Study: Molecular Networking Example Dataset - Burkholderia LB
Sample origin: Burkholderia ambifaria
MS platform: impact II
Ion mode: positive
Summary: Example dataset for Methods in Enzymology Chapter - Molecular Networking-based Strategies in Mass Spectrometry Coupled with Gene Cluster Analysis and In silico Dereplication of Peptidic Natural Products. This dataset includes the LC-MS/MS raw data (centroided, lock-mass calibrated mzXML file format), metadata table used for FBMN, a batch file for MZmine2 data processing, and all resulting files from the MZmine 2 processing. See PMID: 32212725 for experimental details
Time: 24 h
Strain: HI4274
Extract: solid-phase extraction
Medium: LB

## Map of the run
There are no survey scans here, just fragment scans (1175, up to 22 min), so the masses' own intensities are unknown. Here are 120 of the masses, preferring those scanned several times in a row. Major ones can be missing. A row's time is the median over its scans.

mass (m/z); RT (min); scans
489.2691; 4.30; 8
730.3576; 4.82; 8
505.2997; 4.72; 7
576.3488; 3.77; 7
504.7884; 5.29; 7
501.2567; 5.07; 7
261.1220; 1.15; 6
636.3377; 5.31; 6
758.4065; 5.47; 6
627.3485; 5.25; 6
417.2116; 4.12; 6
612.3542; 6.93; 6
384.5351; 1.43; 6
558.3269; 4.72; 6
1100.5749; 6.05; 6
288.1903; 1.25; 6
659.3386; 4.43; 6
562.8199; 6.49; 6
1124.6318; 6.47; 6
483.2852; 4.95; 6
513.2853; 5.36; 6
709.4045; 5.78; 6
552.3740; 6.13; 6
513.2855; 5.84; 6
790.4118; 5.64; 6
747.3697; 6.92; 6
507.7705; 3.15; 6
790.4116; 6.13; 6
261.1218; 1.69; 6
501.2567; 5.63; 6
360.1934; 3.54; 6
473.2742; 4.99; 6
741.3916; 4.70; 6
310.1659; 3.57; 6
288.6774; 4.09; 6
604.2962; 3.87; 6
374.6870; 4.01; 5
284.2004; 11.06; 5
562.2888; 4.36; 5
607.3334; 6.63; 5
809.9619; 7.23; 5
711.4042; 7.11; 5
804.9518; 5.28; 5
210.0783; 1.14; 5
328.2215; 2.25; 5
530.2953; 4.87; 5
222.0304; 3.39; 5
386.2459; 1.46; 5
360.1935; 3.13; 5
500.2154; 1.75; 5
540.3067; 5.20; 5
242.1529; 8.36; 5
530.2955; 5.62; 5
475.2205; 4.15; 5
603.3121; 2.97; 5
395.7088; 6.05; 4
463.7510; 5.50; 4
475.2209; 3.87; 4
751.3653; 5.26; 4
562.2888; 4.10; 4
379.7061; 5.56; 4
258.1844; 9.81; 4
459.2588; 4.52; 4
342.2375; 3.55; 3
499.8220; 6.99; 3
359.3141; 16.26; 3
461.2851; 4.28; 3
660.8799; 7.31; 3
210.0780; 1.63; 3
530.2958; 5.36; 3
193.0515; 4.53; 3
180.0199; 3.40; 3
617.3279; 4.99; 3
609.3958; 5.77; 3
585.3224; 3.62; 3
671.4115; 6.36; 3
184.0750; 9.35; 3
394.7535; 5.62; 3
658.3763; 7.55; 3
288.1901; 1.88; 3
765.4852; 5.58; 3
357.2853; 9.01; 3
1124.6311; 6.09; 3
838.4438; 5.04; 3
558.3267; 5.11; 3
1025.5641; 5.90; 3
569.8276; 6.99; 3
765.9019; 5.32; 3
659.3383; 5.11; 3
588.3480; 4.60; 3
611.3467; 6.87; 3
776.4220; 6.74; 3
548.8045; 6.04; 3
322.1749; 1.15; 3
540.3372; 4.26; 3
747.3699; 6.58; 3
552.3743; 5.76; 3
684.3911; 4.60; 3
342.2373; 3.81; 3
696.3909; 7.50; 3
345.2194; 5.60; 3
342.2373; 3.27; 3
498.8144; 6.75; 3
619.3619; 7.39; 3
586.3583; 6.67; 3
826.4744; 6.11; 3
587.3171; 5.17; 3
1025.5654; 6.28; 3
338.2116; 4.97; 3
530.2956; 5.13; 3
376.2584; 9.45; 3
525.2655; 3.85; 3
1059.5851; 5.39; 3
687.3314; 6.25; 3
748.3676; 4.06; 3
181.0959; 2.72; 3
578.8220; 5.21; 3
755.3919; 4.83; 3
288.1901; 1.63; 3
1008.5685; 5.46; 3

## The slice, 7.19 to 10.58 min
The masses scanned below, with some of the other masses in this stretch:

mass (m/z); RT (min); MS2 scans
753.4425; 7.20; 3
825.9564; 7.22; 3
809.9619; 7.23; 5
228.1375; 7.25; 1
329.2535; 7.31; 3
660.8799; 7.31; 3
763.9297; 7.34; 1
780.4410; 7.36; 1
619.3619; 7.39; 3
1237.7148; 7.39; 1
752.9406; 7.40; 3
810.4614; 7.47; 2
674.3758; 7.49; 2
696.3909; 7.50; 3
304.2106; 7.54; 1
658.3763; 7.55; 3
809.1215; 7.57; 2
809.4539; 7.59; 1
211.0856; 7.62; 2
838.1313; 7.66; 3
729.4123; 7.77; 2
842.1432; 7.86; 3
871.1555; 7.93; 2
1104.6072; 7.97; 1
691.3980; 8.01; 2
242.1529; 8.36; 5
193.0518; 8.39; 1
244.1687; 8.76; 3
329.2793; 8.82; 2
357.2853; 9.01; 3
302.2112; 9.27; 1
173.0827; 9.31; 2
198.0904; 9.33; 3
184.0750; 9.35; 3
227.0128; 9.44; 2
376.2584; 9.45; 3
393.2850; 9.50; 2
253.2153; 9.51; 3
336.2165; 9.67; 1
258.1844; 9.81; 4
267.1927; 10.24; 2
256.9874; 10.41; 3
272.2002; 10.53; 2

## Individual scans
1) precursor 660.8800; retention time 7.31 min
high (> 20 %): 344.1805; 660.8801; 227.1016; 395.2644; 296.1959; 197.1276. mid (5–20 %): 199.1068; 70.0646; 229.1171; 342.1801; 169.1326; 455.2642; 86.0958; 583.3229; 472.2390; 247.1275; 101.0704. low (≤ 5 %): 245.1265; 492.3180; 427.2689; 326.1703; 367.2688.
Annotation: By mass alone: 101.0704 C4H9N2O+, 86.0958 C5H12N+, 70.0646 C4H8N+. Commonly read as 70.0646 (proline immonium), though other structures fit.

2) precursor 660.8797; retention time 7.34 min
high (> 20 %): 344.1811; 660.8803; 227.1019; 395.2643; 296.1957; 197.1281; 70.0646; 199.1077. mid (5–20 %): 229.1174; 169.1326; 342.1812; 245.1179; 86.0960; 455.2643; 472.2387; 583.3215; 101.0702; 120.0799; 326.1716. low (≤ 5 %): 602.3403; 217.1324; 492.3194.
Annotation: By mass alone: 120.0799 C8H10N+, 101.0702 C4H9N2O+, 86.0960 C5H12N+, 70.0646 C4H8N+. Commonly read as 70.0646 (proline immonium), though other structures fit.

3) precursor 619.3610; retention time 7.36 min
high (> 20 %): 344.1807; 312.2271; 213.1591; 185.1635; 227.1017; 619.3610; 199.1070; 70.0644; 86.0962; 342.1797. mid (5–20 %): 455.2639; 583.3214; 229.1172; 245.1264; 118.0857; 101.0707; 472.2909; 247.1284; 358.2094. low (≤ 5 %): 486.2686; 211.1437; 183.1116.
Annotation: By mass alone: 118.0857 C5H12NO2+, 101.0707 C4H9N2O+, 86.0962 C5H12N+, 70.0644 C4H8N+. Commonly read as 86.0962 (leucine or isoleucine immonium), 70.0644 (proline immonium), though other structures fit.

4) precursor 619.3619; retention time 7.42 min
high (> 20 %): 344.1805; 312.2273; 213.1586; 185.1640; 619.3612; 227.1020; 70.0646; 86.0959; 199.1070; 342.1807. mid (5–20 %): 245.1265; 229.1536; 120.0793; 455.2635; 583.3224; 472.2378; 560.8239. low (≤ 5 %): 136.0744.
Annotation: By mass alone: 86.0959 C5H12N+, 70.0646 C4H8N+. Commonly read as 86.0959 (leucine or isoleucine immonium), 70.0646 (proline immonium), though other structures fit.

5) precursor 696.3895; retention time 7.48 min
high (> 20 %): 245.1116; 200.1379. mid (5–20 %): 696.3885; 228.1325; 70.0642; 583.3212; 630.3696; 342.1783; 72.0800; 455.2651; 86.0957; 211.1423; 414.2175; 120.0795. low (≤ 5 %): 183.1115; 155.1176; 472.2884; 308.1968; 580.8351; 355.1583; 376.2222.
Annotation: By mass alone: 86.0957 C5H12N+, 72.0800 C4H10N+, 70.0642 C4H8N+. Commonly read as 70.0642 (proline immonium), though other structures fit.

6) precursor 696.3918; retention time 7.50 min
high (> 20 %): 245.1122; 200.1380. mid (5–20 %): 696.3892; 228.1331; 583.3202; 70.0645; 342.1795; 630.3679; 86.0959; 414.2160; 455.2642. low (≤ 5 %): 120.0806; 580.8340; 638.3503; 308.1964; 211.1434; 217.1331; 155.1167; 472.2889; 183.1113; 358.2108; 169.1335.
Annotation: By mass alone: 86.0959 C5H12N+, 70.0645 C4H8N+.

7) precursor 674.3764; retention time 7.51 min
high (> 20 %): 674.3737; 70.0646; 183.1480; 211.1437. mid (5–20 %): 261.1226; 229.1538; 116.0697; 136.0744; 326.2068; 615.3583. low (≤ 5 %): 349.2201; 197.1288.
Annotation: By mass alone: 116.0697 C5H10NO2+, 70.0646 C4H8N+. Commonly read as 70.0646 (proline immonium), though other structures fit.

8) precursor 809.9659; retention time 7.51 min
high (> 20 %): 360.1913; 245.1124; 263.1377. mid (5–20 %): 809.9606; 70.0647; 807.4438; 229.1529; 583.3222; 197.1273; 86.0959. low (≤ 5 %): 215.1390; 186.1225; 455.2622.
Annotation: By mass alone: 86.0959 C5H12N+, 70.0647 C4H8N+.

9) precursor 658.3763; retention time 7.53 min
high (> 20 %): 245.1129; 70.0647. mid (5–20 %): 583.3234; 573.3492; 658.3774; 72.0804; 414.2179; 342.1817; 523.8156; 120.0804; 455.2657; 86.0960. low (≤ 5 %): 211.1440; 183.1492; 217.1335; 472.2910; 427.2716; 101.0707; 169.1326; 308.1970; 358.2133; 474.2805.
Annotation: By mass alone: 120.0804 C8H10N+, 86.0960 C5H12N+, 72.0804 C4H10N+, 70.0647 C4H8N+. Commonly read as 70.0647 (proline immonium), though other structures fit.

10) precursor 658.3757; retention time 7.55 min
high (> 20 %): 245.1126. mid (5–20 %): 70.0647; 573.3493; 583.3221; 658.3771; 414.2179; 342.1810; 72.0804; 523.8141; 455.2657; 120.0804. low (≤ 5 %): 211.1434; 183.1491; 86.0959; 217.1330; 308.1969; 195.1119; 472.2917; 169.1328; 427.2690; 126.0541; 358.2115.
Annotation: By mass alone: 120.0804 C8H10N+, 72.0804 C4H10N+, 70.0647 C4H8N+. Commonly read as 70.0647 (proline immonium), though other structures fit.

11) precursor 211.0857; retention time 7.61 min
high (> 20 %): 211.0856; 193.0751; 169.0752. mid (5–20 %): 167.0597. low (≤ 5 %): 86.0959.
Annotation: Tentatively 1-acetyl beta carboline, CC(=O)c1nccc2c1[nH]c1ccccc12 (C13H10N2O, [M+H]+).
Structure candidates for C13H10N2O [M+H]+, most likely first: 0.57 1-acetyl beta carboline, CC(=O)c1nccc2c1[nH]c1ccccc12 | 0.04 1-(9H-pyrido[3,4-b]indol-3-yl)ethanone, CC(=O)c1cc2c(cn1)[nH]c1ccccc12 | 0.39 something else
Peaks: 167.0597 = C11H7N2+ loss of C2H4O | 169.0752 = C11H9N2+ loss of C2H2O | 193.0751 = C13H9N2+ loss of H2O | 211.0856 = precursor

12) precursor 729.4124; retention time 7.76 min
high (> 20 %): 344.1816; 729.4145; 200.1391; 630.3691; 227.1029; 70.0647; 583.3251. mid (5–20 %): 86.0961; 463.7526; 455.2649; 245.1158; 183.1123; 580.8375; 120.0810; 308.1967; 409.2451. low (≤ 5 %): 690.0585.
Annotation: By mass alone: 120.0810 C8H10N+, 86.0961 C5H12N+, 70.0647 C4H8N+. Commonly read as 70.0647 (proline immonium), though other structures fit.

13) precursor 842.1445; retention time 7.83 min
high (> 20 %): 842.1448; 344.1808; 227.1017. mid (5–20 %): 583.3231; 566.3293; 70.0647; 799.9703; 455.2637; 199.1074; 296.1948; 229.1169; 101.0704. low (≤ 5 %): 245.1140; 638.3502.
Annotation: By mass alone: 101.0704 C4H9N2O+, 70.0647 C4H8N+.

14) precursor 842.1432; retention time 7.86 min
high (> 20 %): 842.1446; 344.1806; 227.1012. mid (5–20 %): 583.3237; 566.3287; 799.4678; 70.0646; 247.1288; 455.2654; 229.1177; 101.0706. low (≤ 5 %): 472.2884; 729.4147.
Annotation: By mass alone: 101.0706 C4H9N2O+, 70.0646 C4H8N+.

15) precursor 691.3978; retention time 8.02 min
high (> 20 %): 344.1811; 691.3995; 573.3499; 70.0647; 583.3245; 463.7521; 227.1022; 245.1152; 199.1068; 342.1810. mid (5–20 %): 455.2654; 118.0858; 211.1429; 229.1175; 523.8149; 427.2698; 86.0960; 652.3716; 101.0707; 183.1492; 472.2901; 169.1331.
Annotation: By mass alone: 118.0858 C5H12NO2+, 101.0707 C4H9N2O+, 86.0960 C5H12N+, 70.0647 C4H8N+. Commonly read as 70.0647 (proline immonium), though other structures fit.

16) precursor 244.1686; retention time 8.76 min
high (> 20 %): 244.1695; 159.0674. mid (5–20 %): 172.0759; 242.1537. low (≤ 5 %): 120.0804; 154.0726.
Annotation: [M+H]+ of C16H21NO, probably HHQ, CCCCCCCc1cc(=O)c2ccccc2[nH]1. Likely class: Quinolines and derivatives.
Structure candidates for C16H21NO [M+H]+, most likely first: 0.86 HHQ, CCCCCCCc1cc(=O)c2ccccc2[nH]1 | 0.05 2-(5-methylhexyl)-1H-quinolin-4-one, CC(C)CCCCc1cc(=O)c2ccccc2[nH]1 | 0.09 something else
Peaks: 120.0804 = C8H10N+ | 159.0674 = C10H9NO+• | 172.0759 = C11H10NO+ from *CCc1cc(=O)c2ccccc2[nH]1 | 244.1695 = precursor

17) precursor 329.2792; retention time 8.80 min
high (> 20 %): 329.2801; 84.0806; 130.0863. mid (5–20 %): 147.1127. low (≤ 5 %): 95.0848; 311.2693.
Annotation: Tentatively Lauroyl Lysine, CCCCCCCCCCCC(=O)NCCCCC(N)C(=O)O or a related isomer (C18H36N2O3, [M+H]+). Likely class: Carboxylic acids and derivatives.
Peaks: 84.0806 = C5H10N+ | 95.0848 = C7H11+ | 130.0863 = C6H12NO2+ | 147.1127 = C6H15N2O2+ | 311.2693 = C18H35N2O2+ loss of H2O | 329.2801 = precursor

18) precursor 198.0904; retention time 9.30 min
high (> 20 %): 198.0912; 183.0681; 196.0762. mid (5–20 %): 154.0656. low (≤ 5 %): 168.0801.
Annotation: Likely formula C13H11NO ([M+H]+, ion C13H12NO+).
Peaks: 154.0656 = C11H8N+ loss of C2H4O | 168.0801 = C12H10N+ loss of CH2O | 183.0681 = C12H9NO+• | 198.0912 = precursor

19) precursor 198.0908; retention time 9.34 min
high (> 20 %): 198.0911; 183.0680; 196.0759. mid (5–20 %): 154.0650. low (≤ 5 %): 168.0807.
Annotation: Likely formula C13H11NO ([M+H]+, ion C13H12NO+).
Peaks: 154.0650 = C11H8N+ loss of C2H4O | 168.0807 = C12H10N+ loss of CH2O | 183.0680 = C12H9NO+• | 198.0911 = precursor

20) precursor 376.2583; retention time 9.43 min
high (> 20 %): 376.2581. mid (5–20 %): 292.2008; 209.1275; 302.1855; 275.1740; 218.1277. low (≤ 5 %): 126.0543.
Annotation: Tentatively CC(C)(C)C(=O)Nc1cc(NC(=O)C(C)(C)C)cc(NC(=O)C(C)(C)C)c1 (C21H33N3O3, [M+H]+). Likely class: Benzene and substituted derivatives.
Structure candidates for C21H33N3O3 [M+H]+, most likely first: 0.68 CC(C)(C)C(=O)Nc1cc(NC(=O)C(C)(C)C)cc(NC(=O)C(C)(C)C)c1 | 0.32 something else
Peaks: 126.0543 = C6H8NO2+ | 209.1275 = C11H17N2O2+ | 218.1277 = C12H16N3O+ | 275.1740 = C16H23N2O2+ | 292.2008 = C16H26N3O2+ loss of C5H8O | 302.1855 = C17H24N3O2+ loss of C4H10O | 376.2581 = precursor

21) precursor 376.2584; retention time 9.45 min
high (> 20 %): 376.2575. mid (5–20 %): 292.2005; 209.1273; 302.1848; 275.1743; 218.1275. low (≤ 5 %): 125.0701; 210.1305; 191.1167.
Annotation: Tentatively CC(C)(C)C(=O)Nc1cc(NC(=O)C(C)(C)C)cc(NC(=O)C(C)(C)C)c1 (C21H33N3O3, [M+H]+). Likely class: Benzene and substituted derivatives.
Structure candidates for C21H33N3O3 [M+H]+, most likely first: 0.69 CC(C)(C)C(=O)Nc1cc(NC(=O)C(C)(C)C)cc(NC(=O)C(C)(C)C)c1 | 0.31 something else
Peaks: 125.0701 = C6H9N2O+ | 191.1167 = C11H15N2O+ | 209.1273 = C11H17N2O2+ | 218.1275 = C12H16N3O+ | 275.1743 = C16H23N2O2+ | 292.2005 = C16H26N3O2+ loss of C5H8O | 302.1848 = C17H24N3O2+ loss of C4H10O | 376.2575 = precursor

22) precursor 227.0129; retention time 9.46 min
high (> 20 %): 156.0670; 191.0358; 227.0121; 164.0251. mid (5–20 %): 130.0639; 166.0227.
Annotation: Likely formula C10H8Cl2N2 ([M+H]+, ion C10H9Cl2N2+).
Structure candidates for C10H8Cl2N2 [M+H]+, most likely first: 0.23 aminopyrrolnitrin, Nc1c(Cl)cccc1-c1c[nH]cc1Cl | 0.05 1-[4-chloro-2-(chloromethyl)phenyl]imidazole, ClCc1cc(Cl)ccc1-n1ccnc1 | 0.72 something else
Peaks: 130.0639 = C9H8N+ loss of CHCl2N | 164.0251 = C9H7ClN+ loss of CH2ClN | 191.0358 = C10H8ClN2+ loss of HCl | 227.0121 = precursor

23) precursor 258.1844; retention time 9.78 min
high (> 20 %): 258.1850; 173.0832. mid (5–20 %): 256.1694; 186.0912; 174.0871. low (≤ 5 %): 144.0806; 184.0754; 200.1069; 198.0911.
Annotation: [M+H]+ of C17H23NO, probably HMHQ, CCCCCCCc1[nH]c2ccccc2c(=O)c1C. Likely class: Quinolines and derivatives.
Structure candidates for C17H23NO [M+H]+, most likely first: 0.82 HMHQ, CCCCCCCc1[nH]c2ccccc2c(=O)c1C | 0.18 something else
Peaks: 144.0806 = C10H10N+ | 173.0832 = C11H11NO+• | 186.0912 = C12H12NO+ from *CCc1[nH]c2ccccc2c(=O)c1C | 258.1850 = precursor

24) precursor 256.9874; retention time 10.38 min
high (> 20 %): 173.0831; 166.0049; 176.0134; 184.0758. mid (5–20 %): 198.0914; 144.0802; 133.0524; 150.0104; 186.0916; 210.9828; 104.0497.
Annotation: Ion formula probably C10H7Cl2N2O2+. A better scan would help confirm this.

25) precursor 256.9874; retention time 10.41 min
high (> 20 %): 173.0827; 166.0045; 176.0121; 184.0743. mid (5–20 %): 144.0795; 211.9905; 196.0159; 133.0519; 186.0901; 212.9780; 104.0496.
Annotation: Ion formula probably C10H7Cl2N2O2+. A better scan would help confirm this.

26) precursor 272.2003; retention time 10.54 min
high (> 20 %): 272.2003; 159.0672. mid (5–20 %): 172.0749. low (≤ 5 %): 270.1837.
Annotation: Likely formula C18H25NO ([M+H]+, ion C18H26NO+). Likely class: Quinolines and derivatives.
Structure candidates for C18H25NO [M+H]+, most likely first: 0.28 2-Nonylquinolin-4(1h)-One, CCCCCCCCCc1cc(=O)c2ccccc2[nH]1 | 0.72 something else
Peaks: 159.0672 = C10H9NO+• | 172.0749 = C11H10NO+ | 272.2003 = precursor

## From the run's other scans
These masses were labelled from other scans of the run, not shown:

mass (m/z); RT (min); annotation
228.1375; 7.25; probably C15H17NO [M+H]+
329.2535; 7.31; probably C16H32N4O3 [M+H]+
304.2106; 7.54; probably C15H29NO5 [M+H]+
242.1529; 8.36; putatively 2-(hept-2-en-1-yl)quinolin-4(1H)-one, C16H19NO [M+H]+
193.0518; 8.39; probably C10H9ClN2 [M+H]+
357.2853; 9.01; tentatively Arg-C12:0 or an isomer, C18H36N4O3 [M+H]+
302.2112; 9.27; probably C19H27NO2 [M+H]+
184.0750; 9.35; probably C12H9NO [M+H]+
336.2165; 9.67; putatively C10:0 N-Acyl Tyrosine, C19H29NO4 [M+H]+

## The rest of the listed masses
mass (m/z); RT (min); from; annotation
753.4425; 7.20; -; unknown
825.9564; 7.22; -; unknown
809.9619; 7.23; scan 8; unknown
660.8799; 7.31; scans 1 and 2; unknown
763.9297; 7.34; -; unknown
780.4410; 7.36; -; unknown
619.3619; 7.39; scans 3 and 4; unknown
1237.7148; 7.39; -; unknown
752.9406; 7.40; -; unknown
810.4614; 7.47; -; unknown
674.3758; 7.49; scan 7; unknown
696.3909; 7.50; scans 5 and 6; unknown
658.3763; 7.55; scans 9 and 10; unknown
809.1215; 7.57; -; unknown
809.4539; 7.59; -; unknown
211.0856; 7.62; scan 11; tentatively 1-acetyl beta carboline, C13H10N2O [M+H]+
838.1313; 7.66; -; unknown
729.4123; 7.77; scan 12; unknown
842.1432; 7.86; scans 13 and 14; unknown
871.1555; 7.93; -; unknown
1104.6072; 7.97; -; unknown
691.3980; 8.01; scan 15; unknown
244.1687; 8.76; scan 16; likely HHQ, C16H21NO [M+H]+
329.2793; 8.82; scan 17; tentatively Lauroyl Lysine or an isomer, C18H36N2O3 [M+H]+
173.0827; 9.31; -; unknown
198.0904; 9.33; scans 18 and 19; probably C13H11NO [M+H]+
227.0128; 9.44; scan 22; probably C10H8Cl2N2 [M+H]+
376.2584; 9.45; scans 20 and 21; tentatively CC(C)(C)C(=O)Nc1cc(NC(=O)C(C)(C)C)cc(NC(=O)C(C)(C)C)c1, C21H33N3O3 [M+H]+, usually a lab contaminant
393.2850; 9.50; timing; probably [M+NH4]+ of the molecule that gives 376.2584 (C21H33N3O3), usually a lab contaminant
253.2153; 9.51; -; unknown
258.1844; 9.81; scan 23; likely HMHQ, C17H23NO [M+H]+
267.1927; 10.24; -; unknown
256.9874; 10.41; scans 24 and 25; tentatively C10H7Cl2N2O2+
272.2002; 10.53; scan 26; probably C18H25NO [M+H]+

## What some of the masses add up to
- At 9.45 min, 2 masses probably come from one molecule, tentatively CC(C)(C)C(=O)Nc1cc(NC(=O)C(C)(C)C)cc(NC(=O)C(C)(C)C)c1 (C21H33N3O3), usually a lab contaminant: 376.2584 [M+H]+ and 393.2850 [M+NH4]+.